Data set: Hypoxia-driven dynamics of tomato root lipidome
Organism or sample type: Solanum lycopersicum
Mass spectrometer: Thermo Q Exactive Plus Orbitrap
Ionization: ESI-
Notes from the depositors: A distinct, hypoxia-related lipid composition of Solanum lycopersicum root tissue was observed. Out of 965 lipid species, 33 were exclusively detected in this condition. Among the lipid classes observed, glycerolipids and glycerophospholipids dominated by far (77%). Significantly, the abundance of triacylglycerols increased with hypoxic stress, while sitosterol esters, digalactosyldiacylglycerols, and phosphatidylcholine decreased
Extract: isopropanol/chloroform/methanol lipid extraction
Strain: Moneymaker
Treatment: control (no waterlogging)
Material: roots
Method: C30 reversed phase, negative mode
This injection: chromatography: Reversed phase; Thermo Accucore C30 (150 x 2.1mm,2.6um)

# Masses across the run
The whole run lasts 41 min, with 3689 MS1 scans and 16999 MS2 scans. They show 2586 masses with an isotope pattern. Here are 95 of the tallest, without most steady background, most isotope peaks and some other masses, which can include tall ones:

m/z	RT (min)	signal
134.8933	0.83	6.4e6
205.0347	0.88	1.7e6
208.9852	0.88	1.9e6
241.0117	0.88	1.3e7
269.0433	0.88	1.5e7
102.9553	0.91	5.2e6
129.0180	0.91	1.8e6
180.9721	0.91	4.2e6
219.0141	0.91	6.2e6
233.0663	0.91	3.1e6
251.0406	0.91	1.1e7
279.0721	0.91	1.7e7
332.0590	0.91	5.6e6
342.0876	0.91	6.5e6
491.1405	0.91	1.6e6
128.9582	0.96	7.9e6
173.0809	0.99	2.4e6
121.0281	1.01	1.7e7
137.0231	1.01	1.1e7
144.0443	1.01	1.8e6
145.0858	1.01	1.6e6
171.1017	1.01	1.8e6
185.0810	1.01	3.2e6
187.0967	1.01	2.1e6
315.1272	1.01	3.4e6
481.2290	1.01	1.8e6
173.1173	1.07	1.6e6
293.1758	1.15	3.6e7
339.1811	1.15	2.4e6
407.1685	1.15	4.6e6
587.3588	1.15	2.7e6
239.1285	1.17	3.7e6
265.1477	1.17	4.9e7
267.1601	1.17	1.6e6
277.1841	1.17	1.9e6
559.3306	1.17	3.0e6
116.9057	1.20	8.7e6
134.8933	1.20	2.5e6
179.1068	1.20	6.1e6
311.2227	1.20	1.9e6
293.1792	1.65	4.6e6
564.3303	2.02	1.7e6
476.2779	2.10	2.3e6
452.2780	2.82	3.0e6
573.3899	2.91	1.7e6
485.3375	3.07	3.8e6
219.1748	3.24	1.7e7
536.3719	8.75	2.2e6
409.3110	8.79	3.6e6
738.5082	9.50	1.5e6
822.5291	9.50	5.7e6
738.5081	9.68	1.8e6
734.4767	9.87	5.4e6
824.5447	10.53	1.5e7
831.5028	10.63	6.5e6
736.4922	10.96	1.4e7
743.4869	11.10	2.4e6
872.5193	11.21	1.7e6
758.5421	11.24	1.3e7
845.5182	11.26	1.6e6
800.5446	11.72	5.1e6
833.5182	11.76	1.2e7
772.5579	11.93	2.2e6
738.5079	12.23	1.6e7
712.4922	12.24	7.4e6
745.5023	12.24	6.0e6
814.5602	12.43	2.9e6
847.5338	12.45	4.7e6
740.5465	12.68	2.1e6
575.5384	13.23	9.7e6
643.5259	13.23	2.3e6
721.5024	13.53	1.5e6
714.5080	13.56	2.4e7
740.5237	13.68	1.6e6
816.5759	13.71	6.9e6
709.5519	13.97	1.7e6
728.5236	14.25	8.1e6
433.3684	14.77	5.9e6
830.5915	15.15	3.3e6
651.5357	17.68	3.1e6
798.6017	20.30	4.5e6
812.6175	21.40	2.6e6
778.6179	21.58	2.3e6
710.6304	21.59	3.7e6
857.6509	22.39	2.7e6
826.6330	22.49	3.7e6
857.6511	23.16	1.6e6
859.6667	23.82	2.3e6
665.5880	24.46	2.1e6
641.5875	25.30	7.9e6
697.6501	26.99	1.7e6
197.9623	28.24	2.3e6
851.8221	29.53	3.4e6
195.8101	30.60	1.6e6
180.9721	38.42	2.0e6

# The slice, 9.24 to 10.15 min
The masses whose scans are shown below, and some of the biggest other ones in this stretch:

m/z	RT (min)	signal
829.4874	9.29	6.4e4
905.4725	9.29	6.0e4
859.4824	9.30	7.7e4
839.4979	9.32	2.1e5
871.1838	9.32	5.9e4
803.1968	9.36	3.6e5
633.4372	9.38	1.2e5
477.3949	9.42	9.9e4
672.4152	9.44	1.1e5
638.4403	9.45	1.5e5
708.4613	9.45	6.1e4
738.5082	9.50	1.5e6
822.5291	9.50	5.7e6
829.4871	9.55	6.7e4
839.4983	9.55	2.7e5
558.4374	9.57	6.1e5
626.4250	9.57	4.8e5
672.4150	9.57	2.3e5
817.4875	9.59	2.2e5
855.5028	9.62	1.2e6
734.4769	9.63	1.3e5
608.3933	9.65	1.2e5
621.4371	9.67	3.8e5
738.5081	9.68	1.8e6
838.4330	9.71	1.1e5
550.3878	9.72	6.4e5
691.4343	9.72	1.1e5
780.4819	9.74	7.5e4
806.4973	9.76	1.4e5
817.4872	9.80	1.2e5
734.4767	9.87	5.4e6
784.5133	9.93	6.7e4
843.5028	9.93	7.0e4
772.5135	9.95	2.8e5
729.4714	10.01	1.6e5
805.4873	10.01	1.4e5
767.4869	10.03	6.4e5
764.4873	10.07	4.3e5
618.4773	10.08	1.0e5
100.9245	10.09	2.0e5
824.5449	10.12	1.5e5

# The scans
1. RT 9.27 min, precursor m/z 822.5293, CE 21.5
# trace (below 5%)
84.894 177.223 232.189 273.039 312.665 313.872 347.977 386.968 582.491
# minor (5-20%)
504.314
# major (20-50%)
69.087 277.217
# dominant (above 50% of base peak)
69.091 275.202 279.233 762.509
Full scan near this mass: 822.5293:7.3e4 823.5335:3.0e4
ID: phosphatidylcholine; PC 36:6; C44H76NO8P; [M+HCOO]-.
Annotated peaks:
  m/z 275.202 C18H27O2-
  m/z 277.217 C18H29O2-
  m/z 279.233 C18H31O2-
  m/z 762.509 C43H73NO8P- loss of C2H4O2

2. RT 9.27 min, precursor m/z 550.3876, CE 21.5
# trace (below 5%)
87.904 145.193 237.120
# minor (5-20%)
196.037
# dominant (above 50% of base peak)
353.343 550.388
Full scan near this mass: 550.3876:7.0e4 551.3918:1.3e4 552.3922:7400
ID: Level 3: LPE 23:0 | C28H58NO7P | [M-H]-.
Annotated peaks:
  m/z 196.037 C5H11NO5P-
  m/z 353.343 C23H45O2- loss of C5H12NO5P
  m/z 550.388 precursor

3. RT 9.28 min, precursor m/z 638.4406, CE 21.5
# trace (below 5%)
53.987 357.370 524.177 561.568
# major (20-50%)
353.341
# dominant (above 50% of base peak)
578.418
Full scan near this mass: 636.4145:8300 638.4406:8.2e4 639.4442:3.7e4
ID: Lipid: LPC 23:0 (C31H64NO7P, [M+HCOO]-). The spectrum gives chain length, not branching or attachment site.
Annotated peaks:
  m/z 353.341 C23H45O2-
  m/z 578.418 C30H61NO7P- loss of C2H4O2

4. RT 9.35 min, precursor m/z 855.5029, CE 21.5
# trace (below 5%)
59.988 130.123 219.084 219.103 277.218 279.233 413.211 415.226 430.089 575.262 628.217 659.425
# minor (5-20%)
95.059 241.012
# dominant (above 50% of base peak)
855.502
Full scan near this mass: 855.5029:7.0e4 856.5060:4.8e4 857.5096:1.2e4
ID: phosphatidylinositol; PI 18:2_18:3; C45H77O13P; [M-H]-. Double-bond positions are not determined.
Annotated peaks:
  m/z 219.103 C13H15O3-
  m/z 241.012 C6H10O8P-
  m/z 277.218 C18H29O2-
  m/z 279.233 C18H31O2-
  m/z 413.211 C28H29O3-
  m/z 415.226 C21H36O6P-
  m/z 430.089 C14H23O13P-•
  m/z 575.262 C27H44O11P-
  m/z 855.502 precursor

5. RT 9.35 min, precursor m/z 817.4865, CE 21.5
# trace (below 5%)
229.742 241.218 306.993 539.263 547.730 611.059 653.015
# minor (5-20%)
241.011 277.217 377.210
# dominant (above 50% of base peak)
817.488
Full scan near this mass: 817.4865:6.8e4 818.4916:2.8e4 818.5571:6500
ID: Fragments are those of a phosphatidylinositol. Mass fits PI 15:0_18:3, C42H75O13P, as [M-H]-. Double-bond positions are not determined.
Annotated peaks:
  m/z 241.011 C6H10O8P-
  m/z 241.218 C15H29O2-
  m/z 277.217 C18H29O2-
  m/z 377.210 C18H34O6P-
  m/z 539.263 C24H44O11P-
  m/z 817.488 precursor

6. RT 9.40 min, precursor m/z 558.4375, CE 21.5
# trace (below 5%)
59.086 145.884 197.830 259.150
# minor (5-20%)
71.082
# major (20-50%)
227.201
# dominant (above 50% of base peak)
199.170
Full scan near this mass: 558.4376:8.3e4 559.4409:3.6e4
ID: Best ion formula, uncertain: C31H60NO7-. Confidence 0.71.
Annotated peaks:
  m/z 199.170 C12H23O2-
  m/z 227.201 C14H27O2-

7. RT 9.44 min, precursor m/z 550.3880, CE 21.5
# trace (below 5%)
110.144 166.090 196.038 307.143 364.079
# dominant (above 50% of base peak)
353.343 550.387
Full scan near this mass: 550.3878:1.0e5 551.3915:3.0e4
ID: Fragments are those of a lysophosphatidylethanolamine. Mass fits LPE 23:0, C28H58NO7P, as [M-H]-.
Annotated peaks:
  m/z 196.038 C5H11NO5P-
  m/z 353.343 C23H45O2- loss of C5H12NO5P
  m/z 550.387 precursor

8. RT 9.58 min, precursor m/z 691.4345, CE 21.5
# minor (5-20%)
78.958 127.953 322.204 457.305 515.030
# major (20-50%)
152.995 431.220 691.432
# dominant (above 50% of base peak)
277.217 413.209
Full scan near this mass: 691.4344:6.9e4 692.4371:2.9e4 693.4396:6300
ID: Level 3: PA 18:3_18:3 | C39H65O8P | [M-H]-.
Annotated peaks:
  m/z 152.995 C3H6O5P-
  m/z 277.217 C18H29O2-
  m/z 413.209 C21H34O6P-
  m/z 431.220 C21H36O7P-
  m/z 691.432 precursor

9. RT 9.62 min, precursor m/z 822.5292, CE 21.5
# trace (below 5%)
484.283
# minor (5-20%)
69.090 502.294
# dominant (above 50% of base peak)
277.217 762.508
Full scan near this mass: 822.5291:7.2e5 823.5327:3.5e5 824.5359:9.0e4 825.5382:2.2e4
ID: PC 18:3_18:3, C44H76NO8P, [M+HCOO]-; phosphatidylcholine by its class-specific fragments. Chain lengths come from the fragments; sn-positions and double-bond positions are open.
Annotated peaks:
  m/z 277.217 C18H29O2-
  m/z 502.294 C25H45NO7P-
  m/z 762.508 C43H73NO8P- loss of C2H4O2

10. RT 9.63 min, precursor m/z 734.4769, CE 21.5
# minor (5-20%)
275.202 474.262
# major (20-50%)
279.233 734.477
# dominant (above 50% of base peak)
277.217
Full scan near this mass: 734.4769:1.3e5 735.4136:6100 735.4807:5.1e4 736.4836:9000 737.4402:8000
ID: C41H69NO8P-; most likely C41H70NO8P as [M-H]-. No structure assigned. Confidence 0.99. Likely class: Glycerophospholipids.
Annotated peaks:
  m/z 275.202 C18H27O2-
  m/z 277.217 C18H29O2-
  m/z 279.233 C18H31O2-
  m/z 474.262 C23H41NO7P-
  m/z 734.477 precursor

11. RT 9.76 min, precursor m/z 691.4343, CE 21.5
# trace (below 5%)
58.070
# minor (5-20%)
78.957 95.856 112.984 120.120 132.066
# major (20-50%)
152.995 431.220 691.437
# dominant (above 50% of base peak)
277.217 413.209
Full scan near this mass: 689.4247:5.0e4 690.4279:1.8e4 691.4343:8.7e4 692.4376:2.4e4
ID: phosphatidic acid; PA 18:3_18:3; C39H65O8P; [M-H]-. Chain lengths come from the fragments; sn-positions and double-bond positions are open.
Annotated peaks:
  m/z 152.995 C3H6O5P-
  m/z 277.217 C18H29O2-
  m/z 413.209 C21H34O6P-
  m/z 431.220 C21H36O7P-
  m/z 691.437 precursor

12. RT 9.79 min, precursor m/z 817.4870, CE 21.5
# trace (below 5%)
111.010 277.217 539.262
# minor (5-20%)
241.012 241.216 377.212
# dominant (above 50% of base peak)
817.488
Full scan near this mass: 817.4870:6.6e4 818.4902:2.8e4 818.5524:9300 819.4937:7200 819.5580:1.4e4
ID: The fragments point to phosphatidylinositol: PI 15:0_18:3, C42H75O13P, [M-H]-.
Annotated peaks:
  m/z 241.012 C6H10O8P-
  m/z 241.216 C15H29O2-
  m/z 277.217 C18H29O2-
  m/z 377.212 C25H29O3-
  m/z 539.262 C24H44O11P-
  m/z 817.488 precursor

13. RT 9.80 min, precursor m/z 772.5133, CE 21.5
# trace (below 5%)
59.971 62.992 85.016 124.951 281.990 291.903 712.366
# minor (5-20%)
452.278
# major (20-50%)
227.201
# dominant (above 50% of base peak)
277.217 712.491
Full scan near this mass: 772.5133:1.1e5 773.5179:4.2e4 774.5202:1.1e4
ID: phosphatidylcholine; PC 14:0_18:3; C40H74NO8P; [M+HCOO]-.
Annotated peaks:
  m/z 227.201 C14H27O2-
  m/z 277.217 C18H29O2-
  m/z 452.278 C21H43NO7P-
  m/z 712.491 C39H71NO8P- loss of C2H4O2

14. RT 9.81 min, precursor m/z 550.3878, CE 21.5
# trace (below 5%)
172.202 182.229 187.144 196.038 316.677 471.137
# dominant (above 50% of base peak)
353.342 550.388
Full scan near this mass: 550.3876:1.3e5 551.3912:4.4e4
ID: [M-H]- of LPE 23:0, C28H58NO7P (rule-based lipid annotation). Branching and the place of the chain on the backbone are not determined.
Annotated peaks:
  m/z 196.038 C5H11NO5P-
  m/z 353.342 C23H45O2- loss of C5H12NO5P
  m/z 550.388 precursor

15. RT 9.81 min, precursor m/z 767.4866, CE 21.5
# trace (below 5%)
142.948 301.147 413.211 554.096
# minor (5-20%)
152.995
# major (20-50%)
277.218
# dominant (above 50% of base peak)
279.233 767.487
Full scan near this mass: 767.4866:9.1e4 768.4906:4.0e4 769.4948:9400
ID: PG 18:2_18:3, C42H73O10P, [M-H]-; phosphatidylglycerol (or its isomer BMP) by its class-specific fragments. Chain lengths come from the fragments; sn-positions and double-bond positions are open.
Annotated peaks:
  m/z 152.995 C3H6O5P-
  m/z 277.218 C18H29O2-
  m/z 279.233 C18H31O2-
  m/z 413.211 C28H29O3-
  m/z 767.487 precursor

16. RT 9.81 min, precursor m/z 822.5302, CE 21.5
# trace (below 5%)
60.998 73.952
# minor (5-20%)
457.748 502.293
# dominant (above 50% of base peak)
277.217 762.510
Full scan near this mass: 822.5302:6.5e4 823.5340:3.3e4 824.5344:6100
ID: Fragments are those of a phosphatidylcholine. Mass fits PC 18:3_18:3, C44H76NO8P, as [M+HCOO]-. Double-bond positions are not determined.
Annotated peaks:
  m/z 277.217 C18H29O2-
  m/z 502.293 C25H45NO7P-

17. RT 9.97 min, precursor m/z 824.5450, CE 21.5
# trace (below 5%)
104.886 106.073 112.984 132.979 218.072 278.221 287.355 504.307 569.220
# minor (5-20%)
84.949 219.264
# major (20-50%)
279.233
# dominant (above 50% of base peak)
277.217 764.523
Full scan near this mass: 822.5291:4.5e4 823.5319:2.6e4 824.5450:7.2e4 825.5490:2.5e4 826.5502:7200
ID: Level 3: PC 18:2_18:3 | C44H78NO8P | [M+HCOO]-. Chain lengths come from the fragments; sn-positions and double-bond positions are open.
Annotated peaks:
  m/z 277.217 C18H29O2-
  m/z 279.233 C18H31O2-
  m/z 764.523 C43H75NO8P- loss of C2H4O2

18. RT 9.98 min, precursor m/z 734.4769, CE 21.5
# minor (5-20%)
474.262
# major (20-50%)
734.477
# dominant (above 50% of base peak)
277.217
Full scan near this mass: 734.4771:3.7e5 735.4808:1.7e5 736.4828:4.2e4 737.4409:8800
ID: C41H69NO8P-; most likely C41H70NO8P as [M-H]-. No structure assigned. Confidence 1.00. Likely class: Glycerophospholipids.
Annotated peaks:
  m/z 277.217 C18H29O2-
  m/z 474.262 C23H41NO7P-
  m/z 734.477 precursor

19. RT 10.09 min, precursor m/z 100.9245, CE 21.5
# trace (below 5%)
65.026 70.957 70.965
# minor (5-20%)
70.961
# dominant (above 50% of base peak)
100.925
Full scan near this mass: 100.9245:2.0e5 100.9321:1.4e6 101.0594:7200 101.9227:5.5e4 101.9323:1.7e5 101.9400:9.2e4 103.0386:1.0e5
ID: Likely inorganic or metal-containing ion. Confidence 0.65. The spectrum may be mixed.

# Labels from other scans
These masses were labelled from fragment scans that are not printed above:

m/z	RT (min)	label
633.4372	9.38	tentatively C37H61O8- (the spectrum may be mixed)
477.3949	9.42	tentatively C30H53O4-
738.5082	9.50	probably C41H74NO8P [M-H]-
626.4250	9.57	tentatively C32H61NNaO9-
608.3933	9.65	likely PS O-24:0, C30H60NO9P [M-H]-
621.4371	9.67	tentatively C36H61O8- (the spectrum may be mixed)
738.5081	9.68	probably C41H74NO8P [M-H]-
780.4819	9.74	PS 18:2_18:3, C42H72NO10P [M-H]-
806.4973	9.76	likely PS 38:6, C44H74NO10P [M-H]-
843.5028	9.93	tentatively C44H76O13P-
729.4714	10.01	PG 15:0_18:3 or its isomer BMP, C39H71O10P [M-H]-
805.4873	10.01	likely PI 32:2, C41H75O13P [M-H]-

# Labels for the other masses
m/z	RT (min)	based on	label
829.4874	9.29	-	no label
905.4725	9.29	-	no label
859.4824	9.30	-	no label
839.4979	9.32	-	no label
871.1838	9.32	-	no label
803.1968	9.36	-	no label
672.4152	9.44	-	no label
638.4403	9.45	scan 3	LPC 23:0, C31H64NO7P [M+HCOO]-
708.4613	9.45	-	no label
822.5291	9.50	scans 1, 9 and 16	PC 36:6, C44H76NO8P [M+HCOO]-
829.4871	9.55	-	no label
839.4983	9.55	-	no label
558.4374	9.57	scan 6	tentatively C31H60NO7-
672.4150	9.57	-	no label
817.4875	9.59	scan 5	PI 15:0_18:3, C42H75O13P [M-H]-
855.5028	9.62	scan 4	PI 18:2_18:3, C45H77O13P [M-H]-
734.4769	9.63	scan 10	probably C41H70NO8P [M-H]-
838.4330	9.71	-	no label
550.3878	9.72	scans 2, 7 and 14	LPE 23:0, C28H58NO7P [M-H]-
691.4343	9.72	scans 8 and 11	PA 18:3_18:3, C39H65O8P [M-H]-
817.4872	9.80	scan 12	PI 15:0_18:3, C42H75O13P [M-H]-
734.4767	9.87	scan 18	probably C41H70NO8P [M-H]-
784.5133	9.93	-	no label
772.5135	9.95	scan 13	PC 14:0_18:3, C40H74NO8P [M+HCOO]-
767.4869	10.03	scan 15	PG 18:2_18:3 or its isomer BMP, C42H73O10P [M-H]-
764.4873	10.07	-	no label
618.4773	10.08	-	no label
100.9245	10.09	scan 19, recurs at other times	probably an inorganic or metal-containing ion (perhaps background, or a peak's tail)
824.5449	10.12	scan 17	PC 18:2_18:3, C44H78NO8P [M+HCOO]-